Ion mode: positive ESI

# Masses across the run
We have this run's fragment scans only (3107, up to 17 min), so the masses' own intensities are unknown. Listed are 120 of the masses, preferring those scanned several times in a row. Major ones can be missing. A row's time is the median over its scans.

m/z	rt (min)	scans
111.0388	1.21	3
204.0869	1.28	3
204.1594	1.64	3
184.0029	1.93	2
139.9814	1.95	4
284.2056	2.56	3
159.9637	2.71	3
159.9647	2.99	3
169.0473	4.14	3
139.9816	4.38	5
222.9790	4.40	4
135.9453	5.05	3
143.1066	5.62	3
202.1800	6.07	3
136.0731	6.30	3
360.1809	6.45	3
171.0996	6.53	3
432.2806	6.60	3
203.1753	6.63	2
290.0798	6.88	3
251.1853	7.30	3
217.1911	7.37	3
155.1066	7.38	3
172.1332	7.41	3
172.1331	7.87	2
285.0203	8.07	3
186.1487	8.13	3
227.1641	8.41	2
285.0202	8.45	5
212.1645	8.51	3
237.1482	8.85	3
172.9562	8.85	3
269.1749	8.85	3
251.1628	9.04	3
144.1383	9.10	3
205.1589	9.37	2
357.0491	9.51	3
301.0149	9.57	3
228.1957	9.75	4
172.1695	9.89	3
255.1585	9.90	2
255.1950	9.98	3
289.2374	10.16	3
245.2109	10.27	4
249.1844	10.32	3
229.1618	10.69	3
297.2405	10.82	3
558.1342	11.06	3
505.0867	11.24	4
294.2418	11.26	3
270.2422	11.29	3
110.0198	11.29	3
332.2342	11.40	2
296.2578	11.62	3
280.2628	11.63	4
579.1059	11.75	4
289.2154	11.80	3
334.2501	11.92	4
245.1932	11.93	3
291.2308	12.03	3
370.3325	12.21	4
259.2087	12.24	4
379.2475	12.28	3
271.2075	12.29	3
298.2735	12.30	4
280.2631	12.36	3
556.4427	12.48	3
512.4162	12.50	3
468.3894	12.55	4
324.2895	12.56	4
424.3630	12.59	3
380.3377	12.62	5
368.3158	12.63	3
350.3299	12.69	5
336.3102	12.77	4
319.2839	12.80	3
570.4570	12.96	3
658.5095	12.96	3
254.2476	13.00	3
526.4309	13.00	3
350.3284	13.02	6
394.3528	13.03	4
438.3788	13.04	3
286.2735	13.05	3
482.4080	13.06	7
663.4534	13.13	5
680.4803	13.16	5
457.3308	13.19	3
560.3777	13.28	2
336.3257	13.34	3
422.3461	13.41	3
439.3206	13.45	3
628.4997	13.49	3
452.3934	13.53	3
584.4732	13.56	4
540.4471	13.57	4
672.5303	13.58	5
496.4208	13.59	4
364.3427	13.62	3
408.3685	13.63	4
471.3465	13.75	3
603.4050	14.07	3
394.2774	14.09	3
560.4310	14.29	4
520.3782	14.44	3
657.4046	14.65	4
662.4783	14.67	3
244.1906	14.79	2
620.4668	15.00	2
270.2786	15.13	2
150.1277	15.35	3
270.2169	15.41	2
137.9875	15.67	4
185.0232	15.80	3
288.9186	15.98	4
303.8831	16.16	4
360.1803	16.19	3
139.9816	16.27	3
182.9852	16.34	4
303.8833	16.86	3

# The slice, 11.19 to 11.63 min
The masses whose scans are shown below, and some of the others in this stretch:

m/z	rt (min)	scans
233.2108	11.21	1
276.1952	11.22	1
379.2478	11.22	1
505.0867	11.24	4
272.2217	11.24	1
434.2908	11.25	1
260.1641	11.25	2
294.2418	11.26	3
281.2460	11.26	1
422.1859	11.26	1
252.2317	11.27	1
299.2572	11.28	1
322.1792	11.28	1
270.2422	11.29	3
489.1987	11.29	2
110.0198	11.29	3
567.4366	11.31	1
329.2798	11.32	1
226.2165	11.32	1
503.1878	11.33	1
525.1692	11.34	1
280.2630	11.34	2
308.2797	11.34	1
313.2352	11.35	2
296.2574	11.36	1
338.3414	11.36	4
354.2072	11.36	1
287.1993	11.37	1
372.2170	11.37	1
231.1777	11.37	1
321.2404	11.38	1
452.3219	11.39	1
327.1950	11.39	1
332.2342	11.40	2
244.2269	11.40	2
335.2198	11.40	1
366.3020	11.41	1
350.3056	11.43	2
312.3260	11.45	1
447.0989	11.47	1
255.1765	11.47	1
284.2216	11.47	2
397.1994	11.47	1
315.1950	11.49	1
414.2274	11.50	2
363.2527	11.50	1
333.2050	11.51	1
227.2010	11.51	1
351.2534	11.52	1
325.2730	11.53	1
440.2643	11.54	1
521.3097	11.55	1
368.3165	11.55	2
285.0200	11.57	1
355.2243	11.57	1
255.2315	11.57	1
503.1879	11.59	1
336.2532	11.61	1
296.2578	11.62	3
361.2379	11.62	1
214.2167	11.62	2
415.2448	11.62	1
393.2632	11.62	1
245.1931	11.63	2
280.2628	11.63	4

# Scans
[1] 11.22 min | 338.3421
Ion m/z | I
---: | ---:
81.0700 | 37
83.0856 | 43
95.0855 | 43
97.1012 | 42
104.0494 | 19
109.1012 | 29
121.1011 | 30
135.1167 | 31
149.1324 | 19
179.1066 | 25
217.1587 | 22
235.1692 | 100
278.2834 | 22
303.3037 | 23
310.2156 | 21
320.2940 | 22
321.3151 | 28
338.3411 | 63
Composition C22H44NO+; not identified further. Confidence 1.00.
Peak assignments: m/z 338.3411 C22H44NO+ (precursor); m/z 321.3151 C22H41O+ (NH3 lost); m/z 303.3037 C22H39+ (H2O + NH3 lost); m/z 278.2834 C19H36N+ (C3H8O lost); m/z 149.1324 C11H17+; m/z 135.1167 C10H15+; m/z 121.1011 C9H13+; m/z 109.1012 C8H13+; m/z 97.1012 C7H13+; m/z 95.0855 C7H11+; m/z 83.0856 C6H11+; m/z 81.0700 C6H9+

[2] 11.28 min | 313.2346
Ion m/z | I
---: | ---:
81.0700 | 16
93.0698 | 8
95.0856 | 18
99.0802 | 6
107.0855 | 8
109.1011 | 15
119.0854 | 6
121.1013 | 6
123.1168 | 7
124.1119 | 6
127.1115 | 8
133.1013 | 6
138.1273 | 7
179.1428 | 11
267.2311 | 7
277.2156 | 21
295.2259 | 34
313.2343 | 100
Ion C16H34NaO4+, likely [M+Na]+ of C16H34O4; structure open. Confidence 0.93. Class: Organooxygen compounds. This ion alone may not settle the call.
Peak assignments: m/z 313.2343 C16H34NaO4+ (precursor); m/z 295.2259 C16H32NaO3+ (H2O lost); m/z 133.1013 C10H13+; m/z 127.1115 C8H15O+; m/z 123.1168 C9H15+; m/z 121.1013 C9H13+; m/z 119.0854 C9H11+; m/z 109.1011 C8H13+; m/z 107.0855 C8H11+; m/z 99.0802 C6H11O+; m/z 95.0856 C7H11+; m/z 93.0698 C7H9+; m/z 81.0700 C6H9+

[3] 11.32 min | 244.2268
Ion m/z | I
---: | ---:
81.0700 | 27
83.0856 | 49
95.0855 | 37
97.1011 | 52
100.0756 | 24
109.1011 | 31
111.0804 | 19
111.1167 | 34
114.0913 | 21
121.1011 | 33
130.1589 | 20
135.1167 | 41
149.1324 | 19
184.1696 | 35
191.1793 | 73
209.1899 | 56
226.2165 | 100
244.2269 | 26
Composition C14H30NO2+; not identified further. Confidence 1.00.
Peak assignments: m/z 244.2269 C14H30NO2+ (precursor); m/z 226.2165 C14H28NO+ (H2O lost); m/z 209.1899 C14H25O+ (H2O + NH3 lost); m/z 191.1793 C14H23+ (2 H2O + NH3 lost); m/z 184.1696 C11H22NO+ (C3H8O lost); m/z 149.1324 C11H17+; m/z 130.1589 C8H20N+; m/z 121.1011 C9H13+; m/z 114.0913 C6H12NO+; m/z 111.1167 C8H15+; m/z 111.0804 C7H11O+; m/z 109.1011 C8H13+; m/z 100.0756 C5H10NO+; m/z 97.1011 C7H13+; m/z 95.0855 C7H11+; m/z 83.0856 C6H11+; m/z 81.0700 C6H9+

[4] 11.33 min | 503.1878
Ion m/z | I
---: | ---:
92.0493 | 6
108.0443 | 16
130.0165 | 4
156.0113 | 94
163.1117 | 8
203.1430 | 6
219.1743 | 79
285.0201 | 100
Best ion formula, uncertain: C25H32ClN4O3S+. Confidence 0.66. Class: Benzene and substituted derivatives.
Possible structures for C25H31ClN4O3S [M+H]+ (probability): CC(C)(C)c1cc(CNc2ccc(S(=O)(=O)Nc3ccc(Cl)nn3)cc2)cc(C(C)(C)C)c1O (in silico) (0.14); not listed (0.86)
Peak assignments: m/z 285.0201 C10H10ClN4O2S+; m/z 219.1743 C15H23O+; m/z 203.1430 C14H19O+; m/z 163.1117 C11H15O+; m/z 156.0113 C6H6NO2S+; m/z 108.0443 C6H6NO+; m/z 92.0493 C6H6N+

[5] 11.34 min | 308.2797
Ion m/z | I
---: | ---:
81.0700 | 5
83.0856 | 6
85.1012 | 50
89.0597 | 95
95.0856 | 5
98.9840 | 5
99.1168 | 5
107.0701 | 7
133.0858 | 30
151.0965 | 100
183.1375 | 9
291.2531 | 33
Elutes with scan 2, and together they fit one molecule, C16H34O4, as [M+Na]+ there and [M+NH4]+ here. [M+NH4]+ of C16H34O4; a weak lead is 2-[2-(2-decoxyethoxy)ethoxy]ethanol, CCCCCCCCCCOCCOCCOCCO or something close to it. Confidence 0.55. Class: Organooxygen compounds.
Peak assignments: m/z 291.2531 C16H35O4+ (NH3 lost); m/z 151.0965 C6H15O4+; m/z 107.0701 C4H11O3+; m/z 99.1168 C7H15+; m/z 95.0856 C7H11+; m/z 85.1012 C6H13+; m/z 83.0856 C6H11+; m/z 81.0700 C6H9+

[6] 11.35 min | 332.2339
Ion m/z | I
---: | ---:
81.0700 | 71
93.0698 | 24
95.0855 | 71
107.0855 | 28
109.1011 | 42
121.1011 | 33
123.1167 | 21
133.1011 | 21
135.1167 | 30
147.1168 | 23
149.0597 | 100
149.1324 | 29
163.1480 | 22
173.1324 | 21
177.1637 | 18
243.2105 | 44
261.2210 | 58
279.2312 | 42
Candidate ion formulas, none certain: C19H30N3O2+, score 0.15. Fragments with one fitting formula: 173.1324 C13H17+, 163.1480 C12H19+, 149.1324 C11H17+, 147.1168 C11H15+, 135.1167 C10H15+, 133.1011 C10H13+, 123.1167 C9H15+, 121.1011 C9H13+, 109.1011 C8H13+, 107.0855 C8H11+, 95.0855 C7H11+, 93.0698 C7H9+, 81.0700 C6H9+.

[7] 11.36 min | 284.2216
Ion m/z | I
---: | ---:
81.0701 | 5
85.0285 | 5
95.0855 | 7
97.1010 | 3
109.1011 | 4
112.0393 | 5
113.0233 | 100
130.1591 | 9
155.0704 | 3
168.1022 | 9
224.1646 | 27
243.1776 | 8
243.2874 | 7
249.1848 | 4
Ion C16H30NO3+, likely [M+H]+ of C16H29NO3; structure open. Confidence 0.76.
Peak assignments: m/z 224.1646 C13H22NO2+ (C3H8O lost); m/z 168.1022 C9H14NO2+; m/z 130.1591 C8H20N+; m/z 113.0233 C5H5O3+; m/z 112.0393 C5H6NO2+; m/z 95.0855 C7H11+; m/z 85.0285 C4H5O2+; m/z 81.0701 C6H9+

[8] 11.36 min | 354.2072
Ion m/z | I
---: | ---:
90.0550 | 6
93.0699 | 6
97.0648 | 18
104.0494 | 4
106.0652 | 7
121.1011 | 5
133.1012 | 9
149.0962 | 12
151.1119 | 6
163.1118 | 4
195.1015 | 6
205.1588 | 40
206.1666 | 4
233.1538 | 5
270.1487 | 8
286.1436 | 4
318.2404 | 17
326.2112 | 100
Best ion formula, uncertain: C22H28NO3+. Confidence 0.57.
Peak assignments: m/z 326.2112 C21H28NO2+ (CO lost); m/z 270.1487 C17H20NO2+ (C5H8O lost); m/z 233.1538 C15H21O2+; m/z 205.1588 C14H21O+; m/z 195.1015 C11H15O3+; m/z 163.1118 C11H15O+; m/z 151.1119 C10H15O+; m/z 149.0962 C10H13O+; m/z 133.1012 C10H13+; m/z 121.1011 C9H13+; m/z 106.0652 C7H8N+; m/z 97.0648 C6H9O+; m/z 93.0699 C7H9+; m/z 90.0550 C3H8NO2+

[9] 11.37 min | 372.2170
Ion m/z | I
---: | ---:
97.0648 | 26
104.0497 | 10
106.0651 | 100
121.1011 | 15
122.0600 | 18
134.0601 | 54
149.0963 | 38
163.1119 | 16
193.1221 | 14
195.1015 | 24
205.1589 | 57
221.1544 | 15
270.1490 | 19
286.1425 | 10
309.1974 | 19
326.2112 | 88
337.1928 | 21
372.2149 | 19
Composition C22H30NO4+; not identified further. Confidence 0.99.
Peak assignments: m/z 372.2149 C22H30NO4+ (precursor); m/z 326.2112 C21H28NO2+ (CH2O2 lost); m/z 286.1425 C17H20NO3+ (C5H10O lost); m/z 270.1490 C17H20NO2+; m/z 221.1544 C14H21O2+; m/z 205.1589 C14H21O+; m/z 195.1015 C11H15O3+; m/z 193.1221 C12H17O2+; m/z 163.1119 C11H15O+; m/z 149.0963 C10H13O+; m/z 134.0601 C8H8NO+; m/z 122.0600 C7H8NO+; m/z 121.1011 C9H13+; m/z 106.0651 C7H8N+; m/z 104.0497 C7H6N+; m/z 97.0648 C6H9O+

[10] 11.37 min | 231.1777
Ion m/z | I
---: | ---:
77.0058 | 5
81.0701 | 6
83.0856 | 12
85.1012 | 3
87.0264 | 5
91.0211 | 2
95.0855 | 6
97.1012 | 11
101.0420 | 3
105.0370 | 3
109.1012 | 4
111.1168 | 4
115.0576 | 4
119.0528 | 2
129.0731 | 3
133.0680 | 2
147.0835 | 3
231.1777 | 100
Ion C13H27OS+, likely [M+H]+ of C13H26OS; structure open. Confidence 0.96.
Peak assignments: m/z 231.1777 C13H27OS+ (precursor); m/z 147.0835 C7H15OS+ (C6H12 lost); m/z 133.0680 C6H13OS+ (C7H14 lost); m/z 129.0731 C7H13S+; m/z 119.0528 C5H11OS+; m/z 115.0576 C6H11S+; m/z 111.1168 C8H15+; m/z 109.1012 C8H13+; m/z 105.0370 C4H9OS+; m/z 101.0420 C5H9S+; m/z 97.1012 C7H13+; m/z 95.0855 C7H11+; m/z 91.0211 C3H7OS+; m/z 87.0264 C4H7S+; m/z 85.1012 C6H13+; m/z 83.0856 C6H11+; m/z 81.0701 C6H9+; m/z 77.0058 C2H5OS+

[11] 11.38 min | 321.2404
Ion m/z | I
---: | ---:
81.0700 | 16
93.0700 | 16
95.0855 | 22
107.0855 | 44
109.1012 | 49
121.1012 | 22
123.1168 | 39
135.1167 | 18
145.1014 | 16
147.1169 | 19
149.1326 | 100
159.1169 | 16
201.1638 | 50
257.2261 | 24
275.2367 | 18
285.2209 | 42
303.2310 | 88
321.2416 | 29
Composition C20H33O3+; not identified further. Confidence 1.00. Class: Prenol lipids.
Peak assignments: m/z 321.2416 C20H33O3+ (precursor); m/z 303.2310 C20H31O2+ (H2O lost); m/z 285.2209 C20H29O+ (2 H2O lost); m/z 275.2367 C19H31O+ (CH2O2 lost); m/z 257.2261 C19H29+ (CH2O2 + H2O lost); m/z 201.1638 C15H21+; m/z 159.1169 C12H15+; m/z 149.1326 C11H17+; m/z 147.1169 C11H15+; m/z 145.1014 C11H13+; m/z 135.1167 C10H15+; m/z 123.1168 C9H15+; m/z 121.1012 C9H13+; m/z 109.1012 C8H13+; m/z 107.0855 C8H11+; m/z 95.0855 C7H11+; m/z 93.0700 C7H9+; m/z 81.0700 C6H9+

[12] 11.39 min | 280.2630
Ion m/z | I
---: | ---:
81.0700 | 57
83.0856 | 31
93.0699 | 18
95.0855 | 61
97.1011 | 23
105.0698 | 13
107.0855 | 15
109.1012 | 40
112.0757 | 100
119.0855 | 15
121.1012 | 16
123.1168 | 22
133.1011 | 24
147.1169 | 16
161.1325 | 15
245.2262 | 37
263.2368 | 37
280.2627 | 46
Composition C18H34NO+; not identified further. Confidence 1.00. Class: Fatty Acyls.
Peak assignments: m/z 280.2627 C18H34NO+ (precursor); m/z 263.2368 C18H31O+ (NH3 lost); m/z 245.2262 C18H29+ (H2O + NH3 lost); m/z 147.1169 C11H15+; m/z 133.1011 C10H13+; m/z 123.1168 C9H15+; m/z 121.1012 C9H13+; m/z 119.0855 C9H11+; m/z 112.0757 C6H10NO+; m/z 109.1012 C8H13+; m/z 107.0855 C8H11+; m/z 105.0698 C8H9+; m/z 97.1011 C7H13+; m/z 95.0855 C7H11+; m/z 93.0699 C7H9+; m/z 83.0856 C6H11+; m/z 81.0700 C6H9+

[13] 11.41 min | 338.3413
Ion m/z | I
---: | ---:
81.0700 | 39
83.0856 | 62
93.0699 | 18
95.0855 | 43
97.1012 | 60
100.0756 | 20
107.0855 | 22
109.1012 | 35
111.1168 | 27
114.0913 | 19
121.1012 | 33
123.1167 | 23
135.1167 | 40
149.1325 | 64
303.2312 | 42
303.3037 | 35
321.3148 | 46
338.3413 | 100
Ion C22H44NO+, likely [M+H]+ of C22H43NO; structure open. Confidence 0.95. Class: Fatty Acyls.
Peak assignments: m/z 338.3413 C22H44NO+ (precursor); m/z 321.3148 C22H41O+ (NH3 lost); m/z 303.3037 C22H39+ (H2O + NH3 lost); m/z 149.1325 C11H17+; m/z 135.1167 C10H15+; m/z 123.1167 C9H15+; m/z 121.1012 C9H13+; m/z 114.0913 C6H12NO+; m/z 111.1168 C8H15+; m/z 109.1012 C8H13+; m/z 107.0855 C8H11+; m/z 100.0756 C5H10NO+; m/z 97.1012 C7H13+; m/z 95.0855 C7H11+; m/z 93.0699 C7H9+; m/z 83.0856 C6H11+; m/z 81.0700 C6H9+

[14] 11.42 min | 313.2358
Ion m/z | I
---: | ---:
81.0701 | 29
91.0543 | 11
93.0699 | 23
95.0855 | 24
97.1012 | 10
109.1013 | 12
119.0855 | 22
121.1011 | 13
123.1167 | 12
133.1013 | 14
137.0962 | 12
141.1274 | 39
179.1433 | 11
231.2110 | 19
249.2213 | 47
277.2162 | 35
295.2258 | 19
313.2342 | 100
Comes out with scan 5, and the two masses fit one molecule, C16H34O4, as [M+NH4]+ there and [M+Na]+ here. Going by this scan only: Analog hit: Nephromopsic acid | CCCCCCCCCCCCCC1OC(=O)C(C)C1C(=O)O | [M+H]+ | delta -14.0157 | -CH2. So [M+H]+ of C18H32O4. The formula is firmer than the structure.
Peak assignments: m/z 313.2342 C18H33O4+ (precursor); m/z 295.2258 C18H31O3+ (H2O lost); m/z 277.2162 C18H29O2+ (2 H2O lost); m/z 249.2213 C17H29O+ (CH2O2 + H2O lost); m/z 231.2110 C17H27+; m/z 137.0962 C9H13O+; m/z 133.1013 C10H13+; m/z 123.1167 C9H15+; m/z 121.1011 C9H13+; m/z 119.0855 C9H11+; m/z 109.1013 C8H13+; m/z 97.1012 C7H13+; m/z 95.0855 C7H11+; m/z 93.0699 C7H9+; m/z 91.0543 C7H7+; m/z 81.0701 C6H9+

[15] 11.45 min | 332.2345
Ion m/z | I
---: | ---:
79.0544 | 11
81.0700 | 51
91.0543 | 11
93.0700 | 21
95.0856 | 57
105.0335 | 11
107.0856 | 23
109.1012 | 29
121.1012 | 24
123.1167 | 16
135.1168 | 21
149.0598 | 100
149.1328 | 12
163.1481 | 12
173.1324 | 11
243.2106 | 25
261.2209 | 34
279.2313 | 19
Candidate ion formulas, none certain: C19H30N3O2+, score 0.08. Fragments with one fitting formula: 173.1324 C13H17+, 163.1481 C12H19+, 149.1328 C11H17+, 135.1168 C10H15+, 123.1167 C9H15+, 121.1012 C9H13+, 109.1012 C8H13+, 107.0856 C8H11+, 95.0856 C7H11+, 93.0700 C7H9+, 91.0543 C7H7+, 81.0700 C6H9+, 79.0544 C6H7+.

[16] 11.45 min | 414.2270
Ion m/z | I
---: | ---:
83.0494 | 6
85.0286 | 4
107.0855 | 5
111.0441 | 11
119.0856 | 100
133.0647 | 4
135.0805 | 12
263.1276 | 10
Composition C24H32NO5+; not identified further. Confidence 0.96.
Peak assignments: m/z 263.1276 C15H19O4+; m/z 135.0805 C9H11O+; m/z 133.0647 C9H9O+; m/z 119.0856 C9H11+; m/z 111.0441 C6H7O2+; m/z 107.0855 C8H11+; m/z 83.0494 C5H7O+

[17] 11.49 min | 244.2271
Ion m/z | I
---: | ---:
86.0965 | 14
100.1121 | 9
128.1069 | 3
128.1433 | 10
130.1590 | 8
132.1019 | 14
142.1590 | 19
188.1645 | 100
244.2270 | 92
Likely 2-butoxy-N,N-dibutylacetamide, CCCCOCC(=O)N(CCCC)CCCC (C14H29NO2, [M+H]+). Confidence 0.72. Class: Carboxylic acids and derivatives.
Possible structures for C14H29NO2 [M+H]+ (probability): 2-butoxy-N,N-dibutylacetamide, CCCCOCC(=O)N(CCCC)CCCC (0.72); tributyl(carboxymethyl)azanium, CCCC[N+](CCCC)(CCCC)CC(=O)[O-] (0.05); not listed (0.23)
Peak assignments: m/z 244.2270 C14H30NO2+ (precursor); m/z 188.1645 C10H22NO2+ (C4H8 lost); m/z 142.1590 C9H20N+; m/z 132.1019 C6H14NO2+; m/z 130.1590 C8H20N+ (*N(CCCC)CCCC); m/z 128.1433 C8H18N+ (*N(CCCC)CCCC); m/z 100.1121 C6H14N+; m/z 86.0965 C5H12N+

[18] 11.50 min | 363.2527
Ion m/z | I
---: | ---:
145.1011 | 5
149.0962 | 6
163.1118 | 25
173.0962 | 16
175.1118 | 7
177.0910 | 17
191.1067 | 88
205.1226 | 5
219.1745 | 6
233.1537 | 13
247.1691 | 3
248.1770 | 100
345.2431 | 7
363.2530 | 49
Composition C22H35O4+; not identified further. Confidence 1.00.
Peak assignments: m/z 363.2530 C22H35O4+ (precursor); m/z 345.2431 C22H33O3+ (H2O lost); m/z 248.1770 C16H24O2+•; m/z 233.1537 C15H21O2+; m/z 219.1745 C15H23O+; m/z 205.1226 C13H17O2+; m/z 191.1067 C12H15O2+; m/z 177.0910 C11H13O2+; m/z 175.1118 C12H15O+; m/z 173.0962 C12H13O+; m/z 163.1118 C11H15O+; m/z 149.0962 C10H13O+; m/z 145.1011 C11H13+

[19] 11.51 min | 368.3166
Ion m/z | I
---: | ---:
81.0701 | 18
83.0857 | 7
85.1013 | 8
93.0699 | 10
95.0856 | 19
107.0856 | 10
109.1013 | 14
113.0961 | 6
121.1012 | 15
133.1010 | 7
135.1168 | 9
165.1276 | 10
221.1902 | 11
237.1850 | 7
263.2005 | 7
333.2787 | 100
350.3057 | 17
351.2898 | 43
Level 3: related to the [M+NH4]+ ion of 5-(1,2,4a,5-tetramethyl-7-oxo-3,4,8,8a-tetrahydro-2H-naphthalen-1-yl)-3-methylpentanoic acid, CC1=CC(=O)CC2C1(C)CCC(C)C2(C)CCC(C)CC(=O)O, with +C2H6 (+30.0470 Da). Likely C22H38O3, observed as [M+NH4]+. Treat the relationship as a lead only.
Peak assignments: m/z 351.2898 C22H39O3+ (NH3 lost); m/z 333.2787 C22H37O2+ (H2O + NH3 lost); m/z 237.1850 C15H25O2+; m/z 221.1902 C15H25O+; m/z 165.1276 C11H17O+; m/z 135.1168 C10H15+; m/z 133.1010 C10H13+; m/z 121.1012 C9H13+; m/z 113.0961 C7H13O+; m/z 109.1013 C8H13+; m/z 107.0856 C8H11+; m/z 95.0856 C7H11+; m/z 93.0699 C7H9+; m/z 85.1013 C6H13+; m/z 83.0857 C6H11+; m/z 81.0701 C6H9+

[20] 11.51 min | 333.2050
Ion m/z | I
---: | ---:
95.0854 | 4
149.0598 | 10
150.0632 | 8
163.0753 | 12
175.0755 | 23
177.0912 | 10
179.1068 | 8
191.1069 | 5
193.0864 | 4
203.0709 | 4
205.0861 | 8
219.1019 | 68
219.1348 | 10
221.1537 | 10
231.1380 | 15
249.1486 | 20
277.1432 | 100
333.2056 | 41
Best ion formula, uncertain: C20H29O4+. Confidence 0.77.
Peak assignments: m/z 333.2056 C20H29O4+ (precursor); m/z 277.1432 C16H21O4+ (C4H8 lost); m/z 249.1486 C15H21O3+ (C5H8O lost); m/z 231.1380 C15H19O2+; m/z 221.1537 C14H21O2+; m/z 219.1019 C13H15O3+; m/z 205.0861 C12H13O3+; m/z 191.1069 C12H15O2+; m/z 179.1068 C11H15O2+; m/z 177.0912 C11H13O2+; m/z 175.0755 C11H11O2+; m/z 163.0753 C10H11O2+; m/z 149.0598 C9H9O2+

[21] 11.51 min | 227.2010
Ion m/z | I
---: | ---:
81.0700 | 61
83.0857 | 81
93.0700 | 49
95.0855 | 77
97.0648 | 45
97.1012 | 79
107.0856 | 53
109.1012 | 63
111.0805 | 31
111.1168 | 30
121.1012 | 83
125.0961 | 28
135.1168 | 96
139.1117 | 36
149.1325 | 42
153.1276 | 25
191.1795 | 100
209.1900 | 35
Ion C14H27O2+, likely [M+H]+ of C14H26O2; structure open. Confidence 0.96.
Possible structures (probability): delta-Tetradecalactone, CCCCCCCCCC1CCCC(=O)O1 as [M+H]+ (0.25); gamma-Tetradecalactone, CCCCCCCCCCC1CCC(=O)O1 as [M+H]+ (0.07); hydroxytetradecanoate, CCCCCCCCCCCC(O)CC(=O)O as [M+H-H2O]+ (0.06); not listed (0.62)
Peak assignments: m/z 209.1900 C14H25O+ (H2O lost); m/z 191.1795 C14H23+ (2 H2O lost); m/z 153.1276 C10H17O+ (C4H10O lost); m/z 149.1325 C11H17+; m/z 139.1117 C9H15O+ (C5H12O lost); m/z 125.0961 C8H13O+; m/z 121.1012 C9H13+; m/z 111.1168 C8H15+; m/z 111.0805 C7H11O+; m/z 109.1012 C8H13+; m/z 107.0856 C8H11+; m/z 97.1012 C7H13+; m/z 97.0648 C6H9O+; m/z 95.0855 C7H11+; m/z 93.0700 C7H9+; m/z 83.0857 C6H11+; m/z 81.0700 C6H9+

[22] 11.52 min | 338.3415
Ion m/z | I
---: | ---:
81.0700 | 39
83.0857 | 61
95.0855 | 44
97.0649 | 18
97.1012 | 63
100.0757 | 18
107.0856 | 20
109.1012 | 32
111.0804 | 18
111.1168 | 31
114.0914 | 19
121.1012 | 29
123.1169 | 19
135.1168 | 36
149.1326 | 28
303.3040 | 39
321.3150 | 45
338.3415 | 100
Ion C22H44NO+, likely [M+H]+ of C22H43NO; structure open. Confidence 0.98. Class: Fatty Acyls.
Peak assignments: m/z 338.3415 C22H44NO+ (precursor); m/z 321.3150 C22H41O+ (NH3 lost); m/z 303.3040 C22H39+ (H2O + NH3 lost); m/z 149.1326 C11H17+; m/z 135.1168 C10H15+; m/z 123.1169 C9H15+; m/z 121.1012 C9H13+; m/z 114.0914 C6H12NO+; m/z 111.1168 C8H15+; m/z 111.0804 C7H11O+; m/z 109.1012 C8H13+; m/z 107.0856 C8H11+; m/z 100.0757 C5H10NO+; m/z 97.1012 C7H13+; m/z 97.0649 C6H9O+; m/z 95.0855 C7H11+; m/z 83.0857 C6H11+; m/z 81.0700 C6H9+

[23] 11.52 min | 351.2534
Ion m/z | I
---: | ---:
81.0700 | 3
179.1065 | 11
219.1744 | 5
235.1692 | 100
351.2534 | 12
Best ion formula, uncertain: C21H35O4+. Confidence 0.79.
Possible structures for C21H34O4 [M+H]+ (probability): CCC(C)(C)C(=O)OCCCC(=O)OC1(C)C2CC3CC(C2)CC1C3 (0.12); CCC(C)(C)C(=O)OC12CC3CC(C1)CC(C(=O)OC(C)(C)C)(C3)C2 (0.05); butyl 3-(3,4-dibutoxyphenyl)propanoate, CCCCOC(=O)CCc1ccc(OCCCC)c(OCCCC)c1 (0.05); CCC(C)(C)C(=O)OCCCC(=O)OC12CC3CC(CC(C3)C1C)C2 (0.05); CCC(C)(C)C(=O)OCCCC(=O)OC1C2CC3CC1CC(C)(C3)C2 (0.03); not listed (0.70)
Peak assignments: m/z 351.2534 C21H35O4+ (precursor); m/z 235.1692 C15H23O2+; m/z 219.1744 C15H23O+; m/z 179.1065 C11H15O2+

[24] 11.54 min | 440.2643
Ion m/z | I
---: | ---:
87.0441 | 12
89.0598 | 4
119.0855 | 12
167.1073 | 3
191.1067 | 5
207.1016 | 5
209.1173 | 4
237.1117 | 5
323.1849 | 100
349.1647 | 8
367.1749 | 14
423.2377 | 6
Best ion formula, uncertain: C23H38NO7+. Confidence 0.57.
Possible structures for C23H34O7 [M+NH4]+ (probability): C=C1C(=O)OC2CC(C)C(OC(C)C)CC(=O)C(C)(O)CC(OC(=O)C(C)=CC)C12 (0.14); not listed (0.86)
Peak assignments: m/z 423.2377 C23H35O7+ (NH3 lost); m/z 367.1749 C19H27O7+ (C4H11N lost); m/z 323.1849 C18H27O5+; m/z 237.1117 C13H17O4+; m/z 209.1173 C12H17O3+; m/z 207.1016 C12H15O3+; m/z 191.1067 C12H15O2+; m/z 119.0855 C9H11+; m/z 87.0441 C4H7O2+

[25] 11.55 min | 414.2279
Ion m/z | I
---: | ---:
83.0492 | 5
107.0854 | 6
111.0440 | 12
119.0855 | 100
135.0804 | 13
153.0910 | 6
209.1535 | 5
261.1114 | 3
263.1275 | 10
Composition C24H32NO5+; not identified further. Confidence 0.96.
Peak assignments: m/z 263.1275 C15H19O4+; m/z 209.1535 C13H21O2+; m/z 153.0910 C9H13O2+; m/z 135.0804 C9H11O+; m/z 119.0855 C9H11+; m/z 111.0440 C6H7O2+; m/z 107.0854 C8H11+; m/z 83.0492 C5H7O+

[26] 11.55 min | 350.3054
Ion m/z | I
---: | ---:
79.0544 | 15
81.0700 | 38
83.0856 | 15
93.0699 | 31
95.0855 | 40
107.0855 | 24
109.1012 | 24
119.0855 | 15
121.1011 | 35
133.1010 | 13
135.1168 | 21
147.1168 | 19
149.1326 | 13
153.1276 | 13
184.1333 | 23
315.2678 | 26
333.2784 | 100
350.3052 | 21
Composition C22H40NO2+; not identified further. Confidence 1.00.
Peak assignments: m/z 350.3052 C22H40NO2+ (precursor); m/z 333.2784 C22H37O2+ (NH3 lost); m/z 315.2678 C22H35O+ (H2O + NH3 lost); m/z 184.1333 C10H18NO2+; m/z 153.1276 C10H17O+; m/z 149.1326 C11H17+; m/z 147.1168 C11H15+; m/z 135.1168 C10H15+; m/z 133.1010 C10H13+; m/z 121.1011 C9H13+; m/z 119.0855 C9H11+; m/z 109.1012 C8H13+; m/z 107.0855 C8H11+; m/z 95.0855 C7H11+; m/z 93.0699 C7H9+; m/z 83.0856 C6H11+; m/z 81.0700 C6H9+; m/z 79.0544 C6H7+

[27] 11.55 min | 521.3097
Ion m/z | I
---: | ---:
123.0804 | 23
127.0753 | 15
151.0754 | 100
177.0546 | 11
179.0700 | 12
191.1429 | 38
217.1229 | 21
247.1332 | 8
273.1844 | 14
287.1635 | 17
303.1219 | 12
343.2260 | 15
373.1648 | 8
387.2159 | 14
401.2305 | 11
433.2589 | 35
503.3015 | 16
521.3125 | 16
Best ion formula, uncertain: C29H45O8+. Confidence 0.83.
Peak assignments: m/z 521.3125 C29H45O8+ (precursor); m/z 503.3015 C29H43O7+ (H2O lost); m/z 433.2589 C25H37O6+ (C4H8O2 lost); m/z 401.2305 C24H33O5+; m/z 387.2159 C23H31O5+; m/z 343.2260 C22H31O3+; m/z 303.1219 C17H19O5+; m/z 287.1635 C18H23O3+; m/z 273.1844 C18H25O2+; m/z 247.1332 C15H19O3+; m/z 217.1229 C14H17O2+; m/z 191.1429 C13H19O+; m/z 179.0700 C10H11O3+; m/z 177.0546 C10H9O3+; m/z 151.0754 C9H11O2+; m/z 127.0753 C7H11O2+; m/z 123.0804 C8H11O+

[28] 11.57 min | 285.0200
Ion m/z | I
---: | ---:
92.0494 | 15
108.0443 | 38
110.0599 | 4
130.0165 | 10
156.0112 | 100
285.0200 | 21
C10H9ClN4O2S, seen as [M+H]+. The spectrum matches Sulfachloropyridazine, Nc1ccc(S(=O)(=O)Nc2ccc(Cl)nn2)cc1 (MSI level 2). Belongs to Benzenoids / Benzene and substituted derivatives.
Peak assignments: m/z 285.0200 C10H10ClN4O2S+ (precursor); m/z 156.0112 C6H6NO2S+ (*S(=O)(=O)c1ccc(N)cc1); m/z 130.0165 C4H5ClN3+ (*Nc1ccc(Cl)nn1); m/z 110.0599 C6H8NO+; m/z 108.0443 C6H6NO+; m/z 92.0494 C6H6N+ (*c1ccc(N)cc1)

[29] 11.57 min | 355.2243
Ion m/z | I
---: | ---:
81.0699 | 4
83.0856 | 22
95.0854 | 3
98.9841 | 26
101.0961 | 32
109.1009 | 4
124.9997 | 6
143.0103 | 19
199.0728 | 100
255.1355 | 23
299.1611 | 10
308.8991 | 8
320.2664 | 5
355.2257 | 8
Ion C16H36O6P+, likely [M+H]+ of C16H35O6P; structure open. Confidence 0.98. Class: Organic phosphoric acids and derivatives.
Possible structures for C16H35O6P [M+H]+ (probability): CCCCOCCOP(=O)(OCCCC)OCCOCCCC (in silico) (0.22); not listed (0.78)
Peak assignments: m/z 355.2257 C16H36O6P+ (precursor); m/z 299.1611 C12H28O6P+ (C4H8 lost); m/z 255.1355 C10H24O5P+; m/z 199.0728 C6H16O5P+; m/z 143.0103 C2H8O5P+; m/z 124.9997 C2H6O4P+; m/z 109.1009 C8H13+; m/z 101.0961 C6H13O+; m/z 98.9841 H4O4P+; m/z 83.0856 C6H11+; m/z 81.0699 C6H9+

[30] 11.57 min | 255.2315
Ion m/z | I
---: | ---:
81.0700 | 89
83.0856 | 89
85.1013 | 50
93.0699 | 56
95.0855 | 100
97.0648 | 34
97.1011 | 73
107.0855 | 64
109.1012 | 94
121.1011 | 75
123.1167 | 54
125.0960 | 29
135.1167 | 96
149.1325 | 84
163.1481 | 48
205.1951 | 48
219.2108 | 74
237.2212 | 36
Composition C16H31O2+; not identified further. Confidence 1.00. Class: Fatty Acyls.
Peak assignments: m/z 237.2212 C16H29O+ (H2O lost); m/z 219.2108 C16H27+ (2 H2O lost); m/z 205.1951 C15H25+; m/z 135.1167 C10H15+; m/z 125.0960 C8H13O+; m/z 123.1167 C9H15+; m/z 121.1011 C9H13+; m/z 109.1012 C8H13+; m/z 107.0855 C8H11+; m/z 97.1011 C7H13+; m/z 97.0648 C6H9O+; m/z 95.0855 C7H11+; m/z 93.0699 C7H9+; m/z 85.1013 C6H13+; m/z 83.0856 C6H11+; m/z 81.0700 C6H9+

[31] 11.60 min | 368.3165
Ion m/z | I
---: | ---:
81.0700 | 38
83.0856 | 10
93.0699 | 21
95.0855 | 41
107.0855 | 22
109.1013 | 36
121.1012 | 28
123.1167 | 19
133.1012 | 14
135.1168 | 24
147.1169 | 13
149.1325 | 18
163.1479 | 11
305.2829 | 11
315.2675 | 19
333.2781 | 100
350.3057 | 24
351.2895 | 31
Composition C22H42NO3+; not identified further. Confidence 1.00.
Peak assignments: m/z 351.2895 C22H39O3+ (NH3 lost); m/z 350.3057 C22H40NO2+ (H2O lost); m/z 333.2781 C22H37O2+ (H2O + NH3 lost); m/z 315.2675 C22H35O+ (2 H2O + NH3 lost); m/z 305.2829 C21H37O+ (CH5NO2 lost); m/z 163.1479 C12H19+; m/z 149.1325 C11H17+; m/z 147.1169 C11H15+; m/z 135.1168 C10H15+; m/z 133.1012 C10H13+; m/z 123.1167 C9H15+; m/z 121.1012 C9H13+; m/z 109.1013 C8H13+; m/z 107.0855 C8H11+; m/z 95.0855 C7H11+; m/z 93.0699 C7H9+; m/z 83.0856 C6H11+; m/z 81.0700 C6H9+

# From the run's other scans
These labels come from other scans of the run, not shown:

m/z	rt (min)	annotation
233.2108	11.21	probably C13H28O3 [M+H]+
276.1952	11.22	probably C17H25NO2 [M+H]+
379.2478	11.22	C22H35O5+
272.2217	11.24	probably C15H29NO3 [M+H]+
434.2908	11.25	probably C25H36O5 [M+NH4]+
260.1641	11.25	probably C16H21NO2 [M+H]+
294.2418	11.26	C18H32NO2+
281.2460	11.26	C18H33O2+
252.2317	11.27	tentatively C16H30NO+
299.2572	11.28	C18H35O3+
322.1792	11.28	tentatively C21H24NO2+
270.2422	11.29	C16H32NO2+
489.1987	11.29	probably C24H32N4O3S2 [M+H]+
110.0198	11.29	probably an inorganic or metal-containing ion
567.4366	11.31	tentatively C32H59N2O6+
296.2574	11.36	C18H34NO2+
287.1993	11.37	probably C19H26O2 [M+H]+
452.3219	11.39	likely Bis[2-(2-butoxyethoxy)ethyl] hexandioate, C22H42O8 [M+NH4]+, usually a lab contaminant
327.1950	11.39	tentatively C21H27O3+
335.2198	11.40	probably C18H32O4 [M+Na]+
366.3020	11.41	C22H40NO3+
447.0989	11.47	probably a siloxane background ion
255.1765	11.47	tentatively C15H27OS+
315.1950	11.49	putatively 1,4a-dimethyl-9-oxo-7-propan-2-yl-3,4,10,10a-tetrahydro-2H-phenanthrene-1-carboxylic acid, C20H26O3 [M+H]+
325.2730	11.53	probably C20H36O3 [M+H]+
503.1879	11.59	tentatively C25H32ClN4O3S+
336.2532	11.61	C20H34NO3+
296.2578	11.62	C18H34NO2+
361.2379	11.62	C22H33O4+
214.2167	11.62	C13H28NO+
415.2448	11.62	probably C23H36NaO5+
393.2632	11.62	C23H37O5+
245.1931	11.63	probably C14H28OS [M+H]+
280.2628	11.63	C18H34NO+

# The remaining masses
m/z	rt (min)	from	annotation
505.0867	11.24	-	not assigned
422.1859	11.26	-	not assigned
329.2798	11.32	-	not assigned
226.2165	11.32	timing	probably [M+H-H2O]+ of the molecule that gives 244.2269 (likely 2-butoxy-N,N-dibutylacetamide)
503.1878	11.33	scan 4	tentatively C25H32ClN4O3S+
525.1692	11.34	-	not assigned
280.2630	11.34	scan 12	C18H34NO+
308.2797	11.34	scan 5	tentatively 2-[2-(2-decoxyethoxy)ethoxy]ethanol or an isomer, C16H34O4 [M+NH4]+, usually a lab contaminant
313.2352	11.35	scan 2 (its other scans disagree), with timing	probably [M+Na]+ of the molecule that gives 308.2797 (tentatively 2-[2-(2-decoxyethoxy)ethoxy]ethanol or an isomer), usually a lab contaminant
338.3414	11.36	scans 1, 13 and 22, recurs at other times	probably C22H43NO [M+H]+ (perhaps background, or a peak's tail)
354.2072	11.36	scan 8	tentatively C22H28NO3+
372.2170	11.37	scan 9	C22H30NO4+
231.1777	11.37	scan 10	probably C13H26OS [M+H]+
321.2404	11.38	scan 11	C20H33O3+
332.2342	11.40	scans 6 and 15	not assigned
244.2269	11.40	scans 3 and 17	likely 2-butoxy-N,N-dibutylacetamide, C14H29NO2 [M+H]+
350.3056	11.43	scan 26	C22H40NO2+
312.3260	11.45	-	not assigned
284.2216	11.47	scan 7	probably C16H29NO3 [M+H]+
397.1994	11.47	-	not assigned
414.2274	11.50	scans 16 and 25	C24H32NO5+
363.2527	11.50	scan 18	C22H35O4+
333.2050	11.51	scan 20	tentatively C20H29O4+
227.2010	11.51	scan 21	probably C14H26O2 [M+H]+
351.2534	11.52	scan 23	tentatively C21H35O4+
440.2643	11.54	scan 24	tentatively C23H38NO7+
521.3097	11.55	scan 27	tentatively C29H45O8+
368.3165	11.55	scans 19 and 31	probably C22H38O3 [M+NH4]+
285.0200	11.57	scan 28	putatively Sulfachloropyridazine, C10H9ClN4O2S [M+H]+, often an added standard
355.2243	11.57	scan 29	probably C16H35O6P [M+H]+
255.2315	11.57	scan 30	C16H31O2+

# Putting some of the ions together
- At 11.34 min, 2 masses probably come from one molecule, tentatively 2-[2-(2-decoxyethoxy)ethoxy]ethanol or an isomer (C16H34O4), usually a lab contaminant: 308.2797 [M+NH4]+ and 313.2352 [M+Na]+.
- At 11.40 min, 2 masses probably come from one molecule, likely 2-butoxy-N,N-dibutylacetamide (C14H29NO2): 244.2269 [M+H]+ and 226.2165 [M+H-H2O]+.